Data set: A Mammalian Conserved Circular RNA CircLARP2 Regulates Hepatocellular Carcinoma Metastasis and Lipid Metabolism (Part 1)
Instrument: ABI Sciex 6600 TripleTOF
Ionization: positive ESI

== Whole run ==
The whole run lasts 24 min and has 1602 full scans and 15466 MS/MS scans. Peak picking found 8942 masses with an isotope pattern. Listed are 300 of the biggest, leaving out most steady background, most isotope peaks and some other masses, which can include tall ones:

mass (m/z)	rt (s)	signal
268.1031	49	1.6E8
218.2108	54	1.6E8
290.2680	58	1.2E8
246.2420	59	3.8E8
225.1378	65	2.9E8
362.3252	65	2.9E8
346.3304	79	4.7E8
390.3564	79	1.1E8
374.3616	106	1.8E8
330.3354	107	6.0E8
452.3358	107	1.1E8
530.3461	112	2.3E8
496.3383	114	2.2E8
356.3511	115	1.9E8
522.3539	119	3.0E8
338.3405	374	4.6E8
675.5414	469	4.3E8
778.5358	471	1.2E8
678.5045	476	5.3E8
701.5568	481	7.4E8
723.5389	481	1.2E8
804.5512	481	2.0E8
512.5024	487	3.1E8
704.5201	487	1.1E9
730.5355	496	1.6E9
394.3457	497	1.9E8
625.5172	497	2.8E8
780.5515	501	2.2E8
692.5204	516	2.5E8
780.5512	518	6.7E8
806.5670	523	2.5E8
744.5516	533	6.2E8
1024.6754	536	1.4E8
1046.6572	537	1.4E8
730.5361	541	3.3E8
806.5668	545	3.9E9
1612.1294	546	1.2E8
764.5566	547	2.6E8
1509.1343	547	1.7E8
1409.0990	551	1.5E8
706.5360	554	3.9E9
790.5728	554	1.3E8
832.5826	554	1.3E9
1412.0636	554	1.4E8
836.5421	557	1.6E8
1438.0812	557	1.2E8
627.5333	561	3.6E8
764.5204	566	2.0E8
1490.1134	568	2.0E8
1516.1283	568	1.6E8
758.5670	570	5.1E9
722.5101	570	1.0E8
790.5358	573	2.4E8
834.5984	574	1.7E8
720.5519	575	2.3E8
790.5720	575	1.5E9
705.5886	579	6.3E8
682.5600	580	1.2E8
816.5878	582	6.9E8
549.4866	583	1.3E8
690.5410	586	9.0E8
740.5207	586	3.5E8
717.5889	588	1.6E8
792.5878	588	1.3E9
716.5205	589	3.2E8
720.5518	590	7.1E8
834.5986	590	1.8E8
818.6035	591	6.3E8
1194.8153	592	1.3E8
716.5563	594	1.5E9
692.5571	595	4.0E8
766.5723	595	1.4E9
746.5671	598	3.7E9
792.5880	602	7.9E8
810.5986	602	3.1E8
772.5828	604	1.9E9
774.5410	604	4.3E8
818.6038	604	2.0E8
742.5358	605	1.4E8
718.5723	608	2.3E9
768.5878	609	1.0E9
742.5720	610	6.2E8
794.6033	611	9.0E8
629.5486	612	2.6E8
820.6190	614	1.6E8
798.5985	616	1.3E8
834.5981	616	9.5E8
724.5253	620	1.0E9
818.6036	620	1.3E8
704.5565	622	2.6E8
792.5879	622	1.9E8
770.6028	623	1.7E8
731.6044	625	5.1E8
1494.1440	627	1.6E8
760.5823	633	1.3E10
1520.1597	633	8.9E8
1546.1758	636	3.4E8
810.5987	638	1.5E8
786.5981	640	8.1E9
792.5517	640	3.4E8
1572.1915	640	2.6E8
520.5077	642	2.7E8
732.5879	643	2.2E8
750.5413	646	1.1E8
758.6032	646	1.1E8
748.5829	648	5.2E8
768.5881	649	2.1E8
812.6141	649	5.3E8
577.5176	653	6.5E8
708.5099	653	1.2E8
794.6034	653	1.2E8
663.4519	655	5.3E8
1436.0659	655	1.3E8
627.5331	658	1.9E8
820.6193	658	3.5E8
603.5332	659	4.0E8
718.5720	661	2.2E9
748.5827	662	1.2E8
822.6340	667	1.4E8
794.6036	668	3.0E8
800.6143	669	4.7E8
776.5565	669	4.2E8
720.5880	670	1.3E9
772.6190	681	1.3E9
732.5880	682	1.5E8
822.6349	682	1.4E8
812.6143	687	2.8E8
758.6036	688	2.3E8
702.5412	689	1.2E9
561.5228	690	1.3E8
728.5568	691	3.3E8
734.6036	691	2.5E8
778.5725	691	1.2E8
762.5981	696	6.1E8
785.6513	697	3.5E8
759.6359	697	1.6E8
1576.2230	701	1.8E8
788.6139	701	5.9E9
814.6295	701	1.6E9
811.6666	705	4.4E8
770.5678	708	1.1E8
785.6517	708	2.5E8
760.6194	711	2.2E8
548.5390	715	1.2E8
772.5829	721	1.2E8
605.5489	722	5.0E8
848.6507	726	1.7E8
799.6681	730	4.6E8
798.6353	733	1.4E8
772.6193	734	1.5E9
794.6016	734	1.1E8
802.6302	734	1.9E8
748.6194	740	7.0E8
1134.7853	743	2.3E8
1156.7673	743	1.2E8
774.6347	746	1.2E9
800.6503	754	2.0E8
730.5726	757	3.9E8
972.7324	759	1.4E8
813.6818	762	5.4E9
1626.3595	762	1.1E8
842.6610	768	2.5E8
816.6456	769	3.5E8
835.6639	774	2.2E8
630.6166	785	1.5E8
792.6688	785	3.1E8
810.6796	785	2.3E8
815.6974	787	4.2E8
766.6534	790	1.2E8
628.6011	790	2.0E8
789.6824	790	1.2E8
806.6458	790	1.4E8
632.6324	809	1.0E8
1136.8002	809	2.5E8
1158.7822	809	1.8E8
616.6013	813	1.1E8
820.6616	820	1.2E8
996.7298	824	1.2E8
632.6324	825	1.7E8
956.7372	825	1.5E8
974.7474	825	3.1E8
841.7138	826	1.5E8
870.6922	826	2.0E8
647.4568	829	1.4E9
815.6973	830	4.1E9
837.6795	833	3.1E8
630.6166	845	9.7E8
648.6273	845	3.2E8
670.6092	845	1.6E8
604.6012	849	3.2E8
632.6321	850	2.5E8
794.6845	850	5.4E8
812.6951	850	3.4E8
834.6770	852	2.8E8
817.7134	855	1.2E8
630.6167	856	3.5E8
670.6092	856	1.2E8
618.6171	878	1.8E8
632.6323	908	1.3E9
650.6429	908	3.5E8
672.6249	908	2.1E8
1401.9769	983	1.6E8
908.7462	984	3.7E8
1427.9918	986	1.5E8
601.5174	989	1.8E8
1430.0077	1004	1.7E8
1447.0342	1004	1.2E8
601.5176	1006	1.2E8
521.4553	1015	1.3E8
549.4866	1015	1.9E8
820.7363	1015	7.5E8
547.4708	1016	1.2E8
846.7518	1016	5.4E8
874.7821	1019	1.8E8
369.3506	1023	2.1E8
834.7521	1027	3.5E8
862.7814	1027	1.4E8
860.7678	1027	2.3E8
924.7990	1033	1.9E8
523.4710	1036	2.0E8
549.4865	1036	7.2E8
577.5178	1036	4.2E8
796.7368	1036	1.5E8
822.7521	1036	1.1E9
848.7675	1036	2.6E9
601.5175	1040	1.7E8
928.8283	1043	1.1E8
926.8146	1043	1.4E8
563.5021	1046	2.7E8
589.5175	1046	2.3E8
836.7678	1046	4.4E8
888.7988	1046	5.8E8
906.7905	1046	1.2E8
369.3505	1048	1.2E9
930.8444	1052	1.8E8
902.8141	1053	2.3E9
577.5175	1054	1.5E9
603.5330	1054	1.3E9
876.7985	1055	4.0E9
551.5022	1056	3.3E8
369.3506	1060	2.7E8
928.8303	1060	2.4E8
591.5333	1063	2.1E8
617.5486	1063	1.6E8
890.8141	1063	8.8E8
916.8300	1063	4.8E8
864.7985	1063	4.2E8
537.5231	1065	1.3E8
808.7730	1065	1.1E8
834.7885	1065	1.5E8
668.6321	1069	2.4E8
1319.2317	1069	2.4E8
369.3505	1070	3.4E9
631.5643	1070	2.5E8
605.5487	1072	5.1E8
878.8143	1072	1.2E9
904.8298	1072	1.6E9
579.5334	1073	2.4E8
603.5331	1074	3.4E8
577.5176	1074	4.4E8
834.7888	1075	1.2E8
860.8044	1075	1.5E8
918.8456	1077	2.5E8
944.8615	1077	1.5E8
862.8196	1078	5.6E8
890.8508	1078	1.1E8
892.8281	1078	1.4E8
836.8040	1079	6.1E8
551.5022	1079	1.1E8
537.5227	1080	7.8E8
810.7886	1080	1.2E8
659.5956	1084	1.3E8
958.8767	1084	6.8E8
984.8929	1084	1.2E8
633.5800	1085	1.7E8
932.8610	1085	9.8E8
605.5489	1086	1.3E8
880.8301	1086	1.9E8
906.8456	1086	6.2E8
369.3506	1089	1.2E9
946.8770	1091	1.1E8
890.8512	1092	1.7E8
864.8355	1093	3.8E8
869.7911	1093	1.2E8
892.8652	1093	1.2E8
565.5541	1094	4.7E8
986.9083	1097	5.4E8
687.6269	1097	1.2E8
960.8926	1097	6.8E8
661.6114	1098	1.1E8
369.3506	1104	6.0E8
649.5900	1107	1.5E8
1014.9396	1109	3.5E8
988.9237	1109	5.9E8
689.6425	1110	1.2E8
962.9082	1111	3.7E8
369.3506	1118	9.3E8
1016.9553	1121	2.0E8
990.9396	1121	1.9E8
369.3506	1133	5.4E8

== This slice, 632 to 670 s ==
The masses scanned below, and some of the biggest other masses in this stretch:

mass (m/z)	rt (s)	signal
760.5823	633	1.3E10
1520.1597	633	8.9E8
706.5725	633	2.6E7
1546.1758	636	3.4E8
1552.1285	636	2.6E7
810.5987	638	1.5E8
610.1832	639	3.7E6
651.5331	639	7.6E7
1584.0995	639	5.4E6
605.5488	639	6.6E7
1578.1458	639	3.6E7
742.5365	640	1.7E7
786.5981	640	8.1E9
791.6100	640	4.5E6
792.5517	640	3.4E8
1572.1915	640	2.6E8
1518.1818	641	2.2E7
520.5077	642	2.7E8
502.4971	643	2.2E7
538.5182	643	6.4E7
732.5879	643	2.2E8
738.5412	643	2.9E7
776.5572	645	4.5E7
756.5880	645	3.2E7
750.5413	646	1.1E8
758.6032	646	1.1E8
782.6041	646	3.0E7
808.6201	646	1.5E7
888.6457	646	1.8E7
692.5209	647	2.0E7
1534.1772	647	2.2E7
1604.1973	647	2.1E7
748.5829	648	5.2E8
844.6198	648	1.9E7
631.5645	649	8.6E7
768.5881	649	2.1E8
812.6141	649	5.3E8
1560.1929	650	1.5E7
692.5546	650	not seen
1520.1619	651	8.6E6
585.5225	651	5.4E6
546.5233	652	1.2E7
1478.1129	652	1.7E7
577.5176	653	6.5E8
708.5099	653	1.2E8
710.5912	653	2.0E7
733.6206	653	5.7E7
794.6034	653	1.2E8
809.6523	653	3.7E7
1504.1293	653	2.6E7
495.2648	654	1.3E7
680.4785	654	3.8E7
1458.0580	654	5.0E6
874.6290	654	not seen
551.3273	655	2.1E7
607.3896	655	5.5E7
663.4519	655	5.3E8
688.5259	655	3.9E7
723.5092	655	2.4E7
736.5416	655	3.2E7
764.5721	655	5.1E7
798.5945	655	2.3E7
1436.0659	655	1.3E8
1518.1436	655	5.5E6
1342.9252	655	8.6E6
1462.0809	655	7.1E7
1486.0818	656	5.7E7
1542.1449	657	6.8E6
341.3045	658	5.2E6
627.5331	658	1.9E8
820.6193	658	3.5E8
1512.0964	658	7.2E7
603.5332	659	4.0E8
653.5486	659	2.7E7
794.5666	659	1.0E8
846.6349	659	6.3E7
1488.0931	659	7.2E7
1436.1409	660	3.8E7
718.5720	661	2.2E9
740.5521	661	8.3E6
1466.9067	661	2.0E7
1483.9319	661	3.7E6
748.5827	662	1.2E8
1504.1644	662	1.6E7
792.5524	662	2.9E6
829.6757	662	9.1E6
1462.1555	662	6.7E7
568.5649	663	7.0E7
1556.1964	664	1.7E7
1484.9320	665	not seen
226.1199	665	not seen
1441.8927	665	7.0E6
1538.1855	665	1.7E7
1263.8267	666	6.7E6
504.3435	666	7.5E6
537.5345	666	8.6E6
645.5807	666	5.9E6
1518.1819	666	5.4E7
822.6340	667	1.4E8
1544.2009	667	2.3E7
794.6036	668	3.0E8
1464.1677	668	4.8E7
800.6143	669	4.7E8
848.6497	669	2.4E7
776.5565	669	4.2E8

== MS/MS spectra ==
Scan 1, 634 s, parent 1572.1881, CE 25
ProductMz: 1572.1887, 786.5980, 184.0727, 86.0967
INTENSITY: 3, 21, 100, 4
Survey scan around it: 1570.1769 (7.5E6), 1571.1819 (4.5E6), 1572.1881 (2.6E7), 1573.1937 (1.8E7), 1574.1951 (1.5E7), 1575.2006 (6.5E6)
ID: Lipid PC 36:2 (C44H84NO8P, [2M+H]+); chains and positions are not fixed. This ion alone may not settle the call. Estimated probability 0.90.
Fragment ions:
1572.1887: C88H169N2O16P2+ (precursor)
184.0727: C5H15NO4P+

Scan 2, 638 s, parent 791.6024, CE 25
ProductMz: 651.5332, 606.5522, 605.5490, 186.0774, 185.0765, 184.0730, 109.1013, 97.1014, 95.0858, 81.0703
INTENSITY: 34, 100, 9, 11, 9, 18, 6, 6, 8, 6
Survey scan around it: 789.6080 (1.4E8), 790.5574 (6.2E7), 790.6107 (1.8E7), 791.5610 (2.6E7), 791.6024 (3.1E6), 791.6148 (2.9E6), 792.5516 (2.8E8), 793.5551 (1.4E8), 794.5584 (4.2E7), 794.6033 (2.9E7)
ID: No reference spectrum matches. No formula scored well. Low-mass fragments fit 109.1013 C8H13+, 97.1014 C7H13+, 95.0858 C7H11+, 81.0703 C6H9+. The spectrum may be mixed.

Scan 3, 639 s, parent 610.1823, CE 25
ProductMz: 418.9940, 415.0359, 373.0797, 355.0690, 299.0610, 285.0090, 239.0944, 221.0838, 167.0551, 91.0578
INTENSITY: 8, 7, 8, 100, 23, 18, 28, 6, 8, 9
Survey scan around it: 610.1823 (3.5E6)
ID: Reads as siloxane background ion. Estimated probability 0.95.

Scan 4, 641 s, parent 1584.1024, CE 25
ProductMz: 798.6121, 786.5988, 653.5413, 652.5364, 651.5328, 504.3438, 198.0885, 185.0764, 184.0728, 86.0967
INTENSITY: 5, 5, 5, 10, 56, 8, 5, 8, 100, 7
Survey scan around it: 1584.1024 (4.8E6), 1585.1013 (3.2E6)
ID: Likely the lipid PE 40:6 (C45H78NO8P, [2M+H]+). This ion alone may not settle the call. Estimated probability 0.84.
Fragment ions:
504.3438: C26H51NO6P+
198.0885: C6H17NO4P+
184.0728: C5H15NO4P+
86.0967: C5H12N+

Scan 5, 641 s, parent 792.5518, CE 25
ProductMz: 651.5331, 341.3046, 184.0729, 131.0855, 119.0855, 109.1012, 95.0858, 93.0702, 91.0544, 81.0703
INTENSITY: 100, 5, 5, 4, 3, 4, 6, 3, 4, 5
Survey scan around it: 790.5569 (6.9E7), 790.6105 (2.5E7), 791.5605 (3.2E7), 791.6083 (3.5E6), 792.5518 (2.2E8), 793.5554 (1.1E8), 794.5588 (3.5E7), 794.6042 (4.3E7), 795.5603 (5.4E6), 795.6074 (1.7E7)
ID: Elutes with scan 4, and the two masses fit one molecule, C45H78NO8P, as [2M+H]+ there and [M+H]+ here. The ion is then C45H79NO8P+.

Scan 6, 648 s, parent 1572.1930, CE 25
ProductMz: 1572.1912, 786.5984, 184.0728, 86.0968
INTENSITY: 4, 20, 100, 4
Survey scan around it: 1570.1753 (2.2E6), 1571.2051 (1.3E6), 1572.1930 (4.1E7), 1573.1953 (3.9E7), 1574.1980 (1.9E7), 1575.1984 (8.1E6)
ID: Tentatively the lipid PC 36:2 (C44H84NO8P, [2M+H]+). This ion alone may not settle the call. Estimated probability 0.51.
Fragment ions:
1572.1912: C88H169N2O16P2+ (precursor)
184.0728: C5H15NO4P+

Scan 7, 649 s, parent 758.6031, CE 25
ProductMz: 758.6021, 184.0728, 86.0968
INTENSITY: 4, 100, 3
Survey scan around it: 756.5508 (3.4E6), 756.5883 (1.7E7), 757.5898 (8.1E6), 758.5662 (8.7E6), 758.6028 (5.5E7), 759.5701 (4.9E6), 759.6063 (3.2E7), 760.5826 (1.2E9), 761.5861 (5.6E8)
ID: Likely formula C43H84NO7P ([M+H]+, ion C43H85NO7P+). Estimated probability 0.87. Class: Glycerophospholipids.
Fragment ions:
758.6021: C43H85NO7P+ (precursor)
184.0728: C5H15NO4P+

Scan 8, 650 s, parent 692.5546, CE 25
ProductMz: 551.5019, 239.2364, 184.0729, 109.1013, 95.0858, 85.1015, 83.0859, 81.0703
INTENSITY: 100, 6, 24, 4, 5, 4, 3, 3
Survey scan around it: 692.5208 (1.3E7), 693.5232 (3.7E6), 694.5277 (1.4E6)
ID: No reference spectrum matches. Tentative formulas, best first: C40H74N3O6+ 0.08. Low-mass fragments fit 95.0858 C7H11+.

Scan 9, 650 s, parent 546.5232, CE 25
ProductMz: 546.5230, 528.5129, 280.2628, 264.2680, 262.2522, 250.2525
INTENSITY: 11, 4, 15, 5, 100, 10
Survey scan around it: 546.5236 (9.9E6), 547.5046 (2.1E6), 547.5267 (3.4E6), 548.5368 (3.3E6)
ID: Tentatively the lipid Cer 36:2;O2 (C36H69NO3, [M+H-H2O]+). Estimated probability 0.63.
Fragment ions:
546.5230: C36H68NO2+ (precursor)
280.2628: C18H34NO+
264.2680: C18H34N+
262.2522: C18H32N+
250.2525: C17H32N+

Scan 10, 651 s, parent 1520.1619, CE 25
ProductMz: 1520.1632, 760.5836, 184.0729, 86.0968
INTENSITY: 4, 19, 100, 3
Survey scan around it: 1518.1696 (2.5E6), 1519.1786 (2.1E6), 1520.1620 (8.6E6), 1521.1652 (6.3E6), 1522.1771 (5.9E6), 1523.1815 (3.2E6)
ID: Likely the lipid PC 34:1 (C42H82NO8P, [2M+H]+). This ion alone may not settle the call. Estimated probability 0.83.
Fragment ions:
1520.1632: C84H165N2O16P2+ (precursor)
184.0729: C5H15NO4P+

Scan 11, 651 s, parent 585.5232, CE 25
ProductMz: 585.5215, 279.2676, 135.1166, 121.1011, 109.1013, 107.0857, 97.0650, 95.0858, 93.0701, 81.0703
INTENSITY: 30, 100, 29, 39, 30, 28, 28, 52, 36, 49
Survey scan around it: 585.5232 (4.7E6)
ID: Best ion formula, uncertain: C39H69O3+.
Fragment ions:
585.5215: C39H69O3+ (precursor)
279.2676: C19H35O+
135.1166: C10H15+
121.1011: C9H13+
109.1013: C8H13+
107.0857: C8H11+
97.0650: C6H9O+
95.0858: C7H11+
93.0701: C7H9+
81.0703: C6H9+

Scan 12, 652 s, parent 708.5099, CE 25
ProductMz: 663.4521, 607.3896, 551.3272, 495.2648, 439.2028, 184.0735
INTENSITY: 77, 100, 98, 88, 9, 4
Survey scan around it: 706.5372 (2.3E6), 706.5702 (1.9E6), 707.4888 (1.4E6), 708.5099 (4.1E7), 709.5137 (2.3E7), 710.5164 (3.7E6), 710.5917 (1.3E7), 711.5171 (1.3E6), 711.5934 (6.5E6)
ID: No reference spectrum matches. Tentative formulas, best first: C44H71NO4P+ 0.24.

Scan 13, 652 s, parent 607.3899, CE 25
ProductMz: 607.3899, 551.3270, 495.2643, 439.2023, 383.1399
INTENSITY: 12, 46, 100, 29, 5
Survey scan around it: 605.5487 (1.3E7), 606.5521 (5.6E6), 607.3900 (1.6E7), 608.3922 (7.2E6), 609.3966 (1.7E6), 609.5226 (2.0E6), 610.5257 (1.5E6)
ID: Likely formula C38H55O4P ([M+H]+, ion C38H56O4P+).

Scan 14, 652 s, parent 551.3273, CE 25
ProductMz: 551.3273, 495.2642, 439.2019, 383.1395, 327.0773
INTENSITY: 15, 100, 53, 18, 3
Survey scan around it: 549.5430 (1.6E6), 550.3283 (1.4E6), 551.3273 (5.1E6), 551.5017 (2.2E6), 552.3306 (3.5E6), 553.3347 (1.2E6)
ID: Comes out with scan 13, which has this ion among its fragments, so it may be a piece broken off in the ion source. From this scan alone: Likely formula C34H47O4P ([M+H]+, ion C34H48O4P+).

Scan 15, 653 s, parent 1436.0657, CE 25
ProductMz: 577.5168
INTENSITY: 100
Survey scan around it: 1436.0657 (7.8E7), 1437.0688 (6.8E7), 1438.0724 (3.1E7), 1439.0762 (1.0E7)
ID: Composition C78H153N2O16P2+; not identified further. This ion alone may not settle the call. Some main peaks are unassigned, so the spectrum may be mixed.

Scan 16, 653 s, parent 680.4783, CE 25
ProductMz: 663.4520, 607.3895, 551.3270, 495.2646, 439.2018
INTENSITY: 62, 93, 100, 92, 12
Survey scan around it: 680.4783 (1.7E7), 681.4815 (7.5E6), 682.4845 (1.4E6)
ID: [M+NH4]+ of C42H63O4P, probably Tris(2,4-di-tert-butylphenyl)phosphate, CC(C)(C)c1ccc(OP(=O)(Oc2ccc(C(C)(C)C)cc2C(C)(C)C)Oc2ccc(C(C)(C)C)cc2C(C)(C)C)c(C(C)(C)C)c1. Estimated probability 0.72. Class: Organic phosphoric acids and derivatives.
Ranked candidates for C42H63O4P [M+NH4]+:
Tris(2,4-di-tert-butylphenyl)phosphate, CC(C)(C)c1ccc(OP(=O)(Oc2ccc(C(C)(C)C)cc2C(C)(C)C)Oc2ccc(C(C)(C)C)cc2C(C)(C)C)c(C(C)(C)C)c1 0.72
tris(3,5-ditert-butylphenyl) phosphate, CC(C)(C)c1cc(OP(=O)(Oc2cc(C(C)(C)C)cc(C(C)(C)C)c2)Oc2cc(C(C)(C)C)cc(C(C)(C)C)c2)cc(C(C)(C)C)c1 0.04
other 0.24
Fragment ions:
663.4520: C42H64O4P+ loss of NH3
607.3895: C38H56O4P+ loss of C4H11N
551.3270: C34H48O4P+
495.2646: C30H40O4P+

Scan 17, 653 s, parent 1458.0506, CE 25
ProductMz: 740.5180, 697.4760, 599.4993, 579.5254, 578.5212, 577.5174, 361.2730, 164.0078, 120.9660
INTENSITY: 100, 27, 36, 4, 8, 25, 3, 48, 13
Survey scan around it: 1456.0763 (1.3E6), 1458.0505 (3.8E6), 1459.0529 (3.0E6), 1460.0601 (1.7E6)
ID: Best ion formula, uncertain: C78H152N2NaO16P2+. This ion alone may not settle the call. Some main peaks are unassigned, so the spectrum may be mixed.

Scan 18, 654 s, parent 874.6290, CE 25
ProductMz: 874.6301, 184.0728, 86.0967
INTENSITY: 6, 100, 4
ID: Likely formula C51H88NO8P ([M+H]+, ion C51H89NO8P+). Estimated probability 0.87.
Fragment ions:
874.6301: C51H89NO8P+ (precursor)
184.0728: C5H15NO4P+
86.0967: C5H12N+

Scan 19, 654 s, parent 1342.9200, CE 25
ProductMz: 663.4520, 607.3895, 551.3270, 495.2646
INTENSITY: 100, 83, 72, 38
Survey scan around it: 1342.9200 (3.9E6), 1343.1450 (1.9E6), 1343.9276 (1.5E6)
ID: Comes out with scan 16, and the two masses fit one molecule, C42H63O4P, as [M+NH4]+ there and [2M+NH4]+ here. The ion is then C84H130NO8P2+.

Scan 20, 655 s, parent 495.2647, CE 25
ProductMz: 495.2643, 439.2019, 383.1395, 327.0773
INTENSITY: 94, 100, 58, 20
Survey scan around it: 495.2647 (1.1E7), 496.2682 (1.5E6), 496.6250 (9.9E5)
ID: Elutes with scan 16, which has this ion among its fragments, so it may be a piece formed before the scan. Without that clue: Composition C30H40O4P+; not identified further. Possibly formed in the source.

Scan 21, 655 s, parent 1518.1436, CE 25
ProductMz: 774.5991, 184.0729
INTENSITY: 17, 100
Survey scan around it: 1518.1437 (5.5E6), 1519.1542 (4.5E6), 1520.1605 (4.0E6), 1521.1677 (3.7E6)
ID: Likely the lipid PC 33:0 (C41H82NO8P, [2M+Na]+). This ion alone may not settle the call. Estimated probability 0.82.

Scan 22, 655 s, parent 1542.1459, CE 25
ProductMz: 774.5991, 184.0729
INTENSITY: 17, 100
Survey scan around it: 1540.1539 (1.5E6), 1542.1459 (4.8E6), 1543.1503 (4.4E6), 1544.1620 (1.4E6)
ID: Likely the lipid PC 34:1 (C42H82NO8P, [2M+Na]+). This ion alone may not settle the call. Estimated probability 0.73.

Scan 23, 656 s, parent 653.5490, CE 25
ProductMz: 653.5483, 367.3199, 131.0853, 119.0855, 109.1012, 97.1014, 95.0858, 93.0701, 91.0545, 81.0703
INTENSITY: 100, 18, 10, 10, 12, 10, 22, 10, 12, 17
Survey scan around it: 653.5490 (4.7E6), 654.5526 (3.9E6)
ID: Best ion formula, uncertain: C43H73O4+. Estimated probability 0.88.
Fragment ions:
653.5483: C43H73O4+ (precursor)
367.3199: C23H43O3+
131.0853: C10H11+
119.0855: C9H11+
109.1012: C8H13+
97.1014: C7H13+
95.0858: C7H11+
93.0701: C7H9+
91.0545: C7H7+
81.0703: C6H9+

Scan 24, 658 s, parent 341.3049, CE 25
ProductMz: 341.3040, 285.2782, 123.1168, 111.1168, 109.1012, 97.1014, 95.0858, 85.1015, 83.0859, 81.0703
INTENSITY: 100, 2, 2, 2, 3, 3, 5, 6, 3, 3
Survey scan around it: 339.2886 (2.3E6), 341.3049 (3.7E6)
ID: Likely the lipid MG 18:0 (C21H42O4, [M+H-H2O]+). Estimated probability 0.90.
Fragment ions:
341.3040: C21H41O3+ (precursor)
285.2782: C18H37O2+ loss of C3H4O
123.1168: C9H15+
111.1168: C8H15+
109.1012: C8H13+
97.1014: C7H13+
95.0858: C7H11+
85.1015: C6H13+
83.0859: C6H11+
81.0703: C6H9+

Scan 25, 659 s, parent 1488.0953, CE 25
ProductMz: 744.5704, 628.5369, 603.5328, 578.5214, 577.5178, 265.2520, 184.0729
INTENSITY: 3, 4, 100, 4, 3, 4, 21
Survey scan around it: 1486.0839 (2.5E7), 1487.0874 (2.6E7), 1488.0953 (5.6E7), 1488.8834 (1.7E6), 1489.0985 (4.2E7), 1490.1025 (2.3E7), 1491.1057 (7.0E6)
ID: Composition C82H157N2O16P2+; not identified further. This ion alone may not settle the call. Some main peaks are unassigned, so the spectrum may be mixed.

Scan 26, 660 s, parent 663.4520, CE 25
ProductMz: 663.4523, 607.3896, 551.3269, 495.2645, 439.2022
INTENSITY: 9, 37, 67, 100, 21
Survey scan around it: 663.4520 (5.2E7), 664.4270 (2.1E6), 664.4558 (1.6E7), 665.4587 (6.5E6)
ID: Appears at about the same time as scan 16, and the two masses fit one molecule, C42H63O4P, as [M+NH4]+ there and [M+H]+ here. Neutral formula C42H63O4P ([M+H]+); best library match Tris(2,4-di-tert-butylphenyl)phosphate, SMILES CC(C)(C)c1ccc(OP(=O)(Oc2ccc(C(C)(C)C)cc2C(C)(C)C)Oc2ccc(C(C)(C)C)cc2C(C)(C)C)c(C(C)(C)C)c1.
Fragment ions:
663.4523: C42H64O4P+ (precursor)
607.3896: C38H56O4P+ loss of C4H8
551.3269: C34H48O4P+
495.2645: C30H40O4P+
439.2022: C26H32O4P+

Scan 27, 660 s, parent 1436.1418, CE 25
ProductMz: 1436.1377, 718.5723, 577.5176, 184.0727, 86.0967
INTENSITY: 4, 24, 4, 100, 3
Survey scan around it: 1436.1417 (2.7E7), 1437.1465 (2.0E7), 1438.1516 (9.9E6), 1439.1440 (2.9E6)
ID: Likely the lipid PC O-32:1 (C40H80NO7P, [2M+H]+). This ion alone may not settle the call. Estimated probability 0.90.
Fragment ions:
1436.1377: C80H161N2O14P2+ (precursor)
184.0727: C5H15NO4P+

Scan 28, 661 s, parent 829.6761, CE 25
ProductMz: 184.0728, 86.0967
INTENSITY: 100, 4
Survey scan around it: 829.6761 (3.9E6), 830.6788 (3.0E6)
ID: Likely the lipid SM 42:2;O3 (C47H93N2O7P, [M+H]+). Estimated probability 0.81.
Fragment ions:
184.0728: C5H15NO4P+

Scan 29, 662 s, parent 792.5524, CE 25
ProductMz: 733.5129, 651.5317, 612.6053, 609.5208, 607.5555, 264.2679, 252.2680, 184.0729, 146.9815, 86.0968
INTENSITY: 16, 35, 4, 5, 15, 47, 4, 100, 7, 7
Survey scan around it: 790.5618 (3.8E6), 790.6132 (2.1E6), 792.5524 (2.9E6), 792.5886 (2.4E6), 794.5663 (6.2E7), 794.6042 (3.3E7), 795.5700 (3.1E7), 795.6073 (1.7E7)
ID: Best ion formula, uncertain: C45H79NO8P+. This spectrum alone may not be enough to confirm it. Estimated probability 0.72.
Fragment ions:
264.2679: C18H34N+
252.2680: C17H34N+
184.0729: C5H15NO4P+
86.0968: C5H12N+

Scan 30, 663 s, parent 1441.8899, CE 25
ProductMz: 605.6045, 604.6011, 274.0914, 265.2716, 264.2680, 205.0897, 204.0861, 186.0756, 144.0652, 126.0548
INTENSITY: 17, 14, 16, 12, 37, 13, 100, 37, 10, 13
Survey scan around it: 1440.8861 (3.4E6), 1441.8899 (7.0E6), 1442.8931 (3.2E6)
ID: Tentatively GM2 d18:1/22:0, CCCCCCCCCCCCCC=CC(O)C(COC1OC(CO)C(OC2OC(CO)C(OC3OC(CO)C(O)C(O)C3NC(C)=O)C(OC3(C(=O)O)CC(O)C(NC(C)=O)C(C(O)C(O)CO)O3)C2O)C(O)C1O)NC(=O)CCCCCCCCCCCCCCCCCCCCC or a related isomer (C71H129N3O26, [M+H]+). What was isolated is the M+1 isotope of that ion. Estimated probability 0.51.

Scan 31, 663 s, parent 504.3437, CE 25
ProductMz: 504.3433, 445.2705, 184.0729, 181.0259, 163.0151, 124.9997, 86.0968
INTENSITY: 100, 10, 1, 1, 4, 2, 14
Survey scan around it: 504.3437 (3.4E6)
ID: Best ion formula, uncertain: C26H51NO6P+. Estimated probability 0.84. Class: Glycerophospholipids.
Fragment ions:
504.3433: C26H51NO6P+ (precursor)
445.2705: C23H42O6P+ loss of C3H9N
184.0729: C5H15NO4P+
181.0259: C5H10O5P+
163.0151: C5H8O4P+
124.9997: C2H6O4P+
86.0968: C5H12N+

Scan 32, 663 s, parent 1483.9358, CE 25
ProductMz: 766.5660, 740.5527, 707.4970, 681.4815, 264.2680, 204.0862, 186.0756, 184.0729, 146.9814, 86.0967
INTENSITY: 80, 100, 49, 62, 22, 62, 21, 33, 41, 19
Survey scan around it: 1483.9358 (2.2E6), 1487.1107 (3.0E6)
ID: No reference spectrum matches. No formula scored well. Low-mass fragments fit 86.0967 C5H12N+.

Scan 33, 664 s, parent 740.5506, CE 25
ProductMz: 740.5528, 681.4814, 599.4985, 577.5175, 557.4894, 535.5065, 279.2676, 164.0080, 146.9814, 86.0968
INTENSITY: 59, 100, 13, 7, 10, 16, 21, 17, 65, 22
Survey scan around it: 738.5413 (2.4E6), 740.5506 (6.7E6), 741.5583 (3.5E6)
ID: Best ion formula, uncertain: C38H78NO12+. This spectrum alone may not be enough to confirm it.

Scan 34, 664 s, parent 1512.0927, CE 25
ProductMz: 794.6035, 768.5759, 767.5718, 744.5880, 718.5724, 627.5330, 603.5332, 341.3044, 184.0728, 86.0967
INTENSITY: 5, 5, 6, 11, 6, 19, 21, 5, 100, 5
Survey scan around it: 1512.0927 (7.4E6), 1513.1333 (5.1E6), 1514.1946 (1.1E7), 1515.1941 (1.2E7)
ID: Likely the lipid PC 34:3 (C42H78NO8P, [2M+H]+). This ion alone may not settle the call. Estimated probability 0.84.
Fragment ions:
341.3044: C21H41O3+
184.0728: C5H15NO4P+
86.0967: C5H12N+

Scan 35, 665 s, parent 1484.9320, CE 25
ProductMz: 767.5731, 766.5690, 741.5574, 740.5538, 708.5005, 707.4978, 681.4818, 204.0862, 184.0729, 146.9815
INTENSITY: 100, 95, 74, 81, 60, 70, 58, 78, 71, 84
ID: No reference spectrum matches. No formula scored well.

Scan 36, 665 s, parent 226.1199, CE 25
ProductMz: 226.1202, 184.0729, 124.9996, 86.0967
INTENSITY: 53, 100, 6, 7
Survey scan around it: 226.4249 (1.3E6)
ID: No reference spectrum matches. Tentative formulas, best first: C8H21NO4P+ 0.48. Mass differences fit C3H6 to 184.0729. Low-mass fragments fit 86.0967 C5H12N+.

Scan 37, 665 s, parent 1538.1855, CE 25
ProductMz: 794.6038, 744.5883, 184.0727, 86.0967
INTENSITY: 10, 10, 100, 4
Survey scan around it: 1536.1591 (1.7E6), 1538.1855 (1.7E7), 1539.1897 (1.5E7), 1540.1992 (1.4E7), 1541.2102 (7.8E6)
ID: Best ion formula, uncertain: C86H168N2NaO14P2+.
Fragment ions:
86.0967: C5H12N+

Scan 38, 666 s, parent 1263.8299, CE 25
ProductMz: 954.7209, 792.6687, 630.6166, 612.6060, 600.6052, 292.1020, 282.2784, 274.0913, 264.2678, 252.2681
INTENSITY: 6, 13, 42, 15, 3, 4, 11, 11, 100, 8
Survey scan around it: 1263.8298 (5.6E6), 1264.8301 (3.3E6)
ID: Tentatively GM3 d18:1/24:1, CCCCCCCCC=CCCCCCCCCCCCCCC(=O)NC(COC1OC(CO)C(OC2OC(CO)C(O)C(OC3(C(=O)O)CC(O)C(NC(C)=O)C(C(O)C(O)CO)O3)C2O)C(O)C1O)C(O)C=CCCCCCCCCCCCCC or a related isomer (C65H118N2O21, [M+H]+). Estimated probability 0.51. Class: Sphingolipids.
Fragment ions:
292.1020: C11H18NO8+
282.2784: C18H36NO+
274.0913: C11H16NO7+
264.2678: C18H34N+
252.2681: C17H34N+

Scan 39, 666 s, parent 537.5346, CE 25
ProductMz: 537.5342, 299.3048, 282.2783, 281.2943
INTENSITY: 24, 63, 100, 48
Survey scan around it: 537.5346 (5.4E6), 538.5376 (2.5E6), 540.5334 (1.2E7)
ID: [M+H]+ of C34H68N2O2; probably N-[2-(hexadecanoylamino)ethyl]hexadecanamide, CCCCCCCCCCCCCCCC(=O)NCCNC(=O)CCCCCCCCCCCCCCC or a near isomer. Estimated probability 0.73. Class: Fatty Acyls.
Fragment ions:
537.5342: C34H69N2O2+ (precursor)
299.3048: C18H39N2O+
282.2783: C18H36NO+
281.2943: C18H37N2+

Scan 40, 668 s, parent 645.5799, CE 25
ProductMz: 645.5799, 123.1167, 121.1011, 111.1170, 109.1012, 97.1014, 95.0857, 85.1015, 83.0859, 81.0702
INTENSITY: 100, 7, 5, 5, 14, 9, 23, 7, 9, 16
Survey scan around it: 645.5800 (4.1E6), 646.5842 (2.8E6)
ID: Likely formula C42H78O5 ([M+H-H2O]+, ion C42H77O4+). Estimated probability 0.85. Class: Glycerolipids.
Fragment ions:
645.5799: C42H77O4+ (precursor)
123.1167: C9H15+
121.1011: C9H13+
111.1170: C8H15+
109.1012: C8H13+
97.1014: C7H13+
95.0857: C7H11+
85.1015: C6H13+
83.0859: C6H11+
81.0702: C6H9+

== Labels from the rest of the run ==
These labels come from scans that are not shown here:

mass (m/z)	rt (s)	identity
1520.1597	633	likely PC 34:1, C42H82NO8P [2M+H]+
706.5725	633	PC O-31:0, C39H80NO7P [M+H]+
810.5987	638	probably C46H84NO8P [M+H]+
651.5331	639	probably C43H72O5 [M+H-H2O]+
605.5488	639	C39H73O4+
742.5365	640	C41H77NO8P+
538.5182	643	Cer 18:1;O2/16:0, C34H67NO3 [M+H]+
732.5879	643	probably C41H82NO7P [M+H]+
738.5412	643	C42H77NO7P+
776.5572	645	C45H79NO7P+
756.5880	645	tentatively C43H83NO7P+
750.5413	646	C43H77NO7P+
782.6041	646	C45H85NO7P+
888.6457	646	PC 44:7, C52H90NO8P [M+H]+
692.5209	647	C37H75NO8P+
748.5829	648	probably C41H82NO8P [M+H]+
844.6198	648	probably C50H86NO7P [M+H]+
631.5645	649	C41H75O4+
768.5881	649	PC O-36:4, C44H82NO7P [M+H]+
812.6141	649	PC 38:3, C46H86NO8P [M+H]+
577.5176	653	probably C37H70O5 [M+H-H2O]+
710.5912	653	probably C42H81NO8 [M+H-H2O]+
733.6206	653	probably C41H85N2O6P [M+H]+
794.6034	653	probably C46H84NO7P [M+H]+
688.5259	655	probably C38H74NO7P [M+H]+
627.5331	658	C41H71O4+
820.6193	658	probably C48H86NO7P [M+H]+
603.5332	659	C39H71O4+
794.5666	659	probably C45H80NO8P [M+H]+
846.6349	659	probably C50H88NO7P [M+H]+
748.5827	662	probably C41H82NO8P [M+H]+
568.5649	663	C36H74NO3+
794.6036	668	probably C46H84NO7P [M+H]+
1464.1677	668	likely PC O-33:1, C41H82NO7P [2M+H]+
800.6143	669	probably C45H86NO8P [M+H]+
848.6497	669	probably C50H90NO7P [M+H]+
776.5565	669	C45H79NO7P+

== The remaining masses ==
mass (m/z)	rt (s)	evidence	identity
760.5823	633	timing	probably [M+H]+ of the molecule that gives 1520.1597 (likely PC 34:1)
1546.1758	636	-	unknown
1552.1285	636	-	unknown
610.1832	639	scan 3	probably a siloxane background ion
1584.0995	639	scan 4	likely PE 40:6, C45H78NO8P [2M+H]+
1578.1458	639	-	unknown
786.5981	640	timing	probably [M+H]+ of the molecule that gives 1572.1915 (likely PC 36:2)
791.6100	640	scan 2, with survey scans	probably an isotope peak of 786.5981
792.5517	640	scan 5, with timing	probably [M+H]+ of the molecule that gives 1584.0995 (likely PE 40:6)
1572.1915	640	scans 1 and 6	likely PC 36:2, C44H84NO8P [2M+H]+
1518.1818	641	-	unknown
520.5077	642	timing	probably [M+H-H2O]+ of the molecule that gives 538.5182 (Cer 18:1;O2/16:0)
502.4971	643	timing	probably [M+H-2H2O]+ of the molecule that gives 538.5182 (Cer 18:1;O2/16:0)
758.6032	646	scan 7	probably C43H84NO7P [M+H]+
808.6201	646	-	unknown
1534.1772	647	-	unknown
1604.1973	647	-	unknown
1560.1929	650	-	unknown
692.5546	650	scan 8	unknown
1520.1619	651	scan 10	likely PC 34:1, C42H82NO8P [2M+H]+
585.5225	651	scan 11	tentatively C39H69O3+
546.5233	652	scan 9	tentatively Cer 36:2;O2, C36H69NO3 [M+H-H2O]+
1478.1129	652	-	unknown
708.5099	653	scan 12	unknown
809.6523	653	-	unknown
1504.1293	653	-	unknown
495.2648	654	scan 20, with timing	C30H40O4P+, probably an in-source fragment of the molecule that gives 663.4519 (putatively Tris(2,4-di-tert-butylphenyl)phosphate), usually a lab contaminant
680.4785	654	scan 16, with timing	probably [M+NH4]+ of the molecule that gives 663.4519 (putatively Tris(2,4-di-tert-butylphenyl)phosphate), usually a lab contaminant
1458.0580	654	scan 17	tentatively C78H152N2NaO16P2+ (the spectrum may be mixed)
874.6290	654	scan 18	probably C51H88NO8P [M+H]+ (not in the survey scan, so doubtful)
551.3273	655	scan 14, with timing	C34H48O4P+, probably an in-source fragment of the molecule that gives 663.4519 (putatively Tris(2,4-di-tert-butylphenyl)phosphate), usually a lab contaminant
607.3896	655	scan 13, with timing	C38H56O4P+, probably an in-source fragment of the molecule that gives 663.4519 (putatively Tris(2,4-di-tert-butylphenyl)phosphate), usually a lab contaminant
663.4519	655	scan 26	putatively Tris(2,4-di-tert-butylphenyl)phosphate, C42H63O4P [M+H]+, usually a lab contaminant
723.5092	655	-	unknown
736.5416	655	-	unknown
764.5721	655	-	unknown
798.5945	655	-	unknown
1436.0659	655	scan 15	probably C78H153N2O16P2+ (the spectrum may be mixed)
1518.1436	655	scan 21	likely PC 33:0, C41H82NO8P [2M+Na]+
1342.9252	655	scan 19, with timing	probably [2M+NH4]+ of the molecule that gives 663.4519 (putatively Tris(2,4-di-tert-butylphenyl)phosphate), usually a lab contaminant
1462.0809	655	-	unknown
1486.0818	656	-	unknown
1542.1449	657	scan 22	likely PC 34:1, C42H82NO8P [2M+Na]+
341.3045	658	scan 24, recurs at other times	likely MG 18:0, C21H42O4 [M+H-H2O]+ (perhaps background, or a peak's tail)
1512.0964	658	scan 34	likely PC 34:3, C42H78NO8P [2M+H]+
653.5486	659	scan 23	tentatively C43H73O4+
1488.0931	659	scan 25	probably C82H157N2O16P2+ (the spectrum may be mixed)
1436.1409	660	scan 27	likely PC O-32:1, C40H80NO7P [2M+H]+
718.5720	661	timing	probably [M+H]+ of the molecule that gives 1436.1409 (likely PC O-32:1)
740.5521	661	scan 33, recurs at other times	tentatively C38H78NO12+ (perhaps background, or a peak's tail)
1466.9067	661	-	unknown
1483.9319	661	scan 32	unknown
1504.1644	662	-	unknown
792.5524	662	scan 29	tentatively C45H79NO8P+
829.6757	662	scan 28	likely SM 42:2;O3, C47H93N2O7P [M+H]+
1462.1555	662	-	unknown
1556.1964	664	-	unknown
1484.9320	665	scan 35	unknown
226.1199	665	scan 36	unknown
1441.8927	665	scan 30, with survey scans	probably an isotope peak of 1440.8881
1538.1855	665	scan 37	tentatively C86H168N2NaO14P2+
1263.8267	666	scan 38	tentatively GM3 d18:1/24:1 or an isomer, C65H118N2O21 [M+H]+
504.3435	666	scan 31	tentatively C26H51NO6P+
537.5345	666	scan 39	likely N-[2-(hexadecanoylamino)ethyl]hexadecanamide or an isomer, C34H68N2O2 [M+H]+, usually a lab contaminant
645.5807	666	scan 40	probably C42H78O5 [M+H-H2O]+
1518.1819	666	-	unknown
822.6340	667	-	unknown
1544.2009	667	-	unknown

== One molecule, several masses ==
- At 633 s, 2 masses probably come from one molecule, likely PC 34:1 (C42H82NO8P): 1520.1597 [2M+H]+ and 760.5823 [M+H]+.
- At 639 s, 2 masses probably come from one molecule, likely PE 40:6 (C45H78NO8P): 1584.0995 [2M+H]+ and 792.5517 [M+H]+.
- At 640 s, 2 masses probably come from one molecule, likely PC 36:2 (C44H84NO8P): 1572.1915 [2M+H]+ and 786.5981 [M+H]+.
- At 643 s, 3 masses probably come from one molecule, Cer 18:1;O2/16:0 (C34H67NO3): 538.5182 [M+H]+, 520.5077 [M+H-H2O]+ and 502.4971 [M+H-2H2O]+.
- At 655 s, 6 masses probably come from one molecule, putatively Tris(2,4-di-tert-butylphenyl)phosphate (C42H63O4P), usually a lab contaminant: 663.4519 [M+H]+, 680.4785 [M+NH4]+, 1342.9252 [2M+NH4]+, 495.2648 fragment, 551.3273 fragment and 607.3896 fragment.
- At 660 s, 2 masses probably come from one molecule, likely PC O-32:1 (C40H80NO7P): 1436.1409 [2M+H]+ and 718.5720 [M+H]+.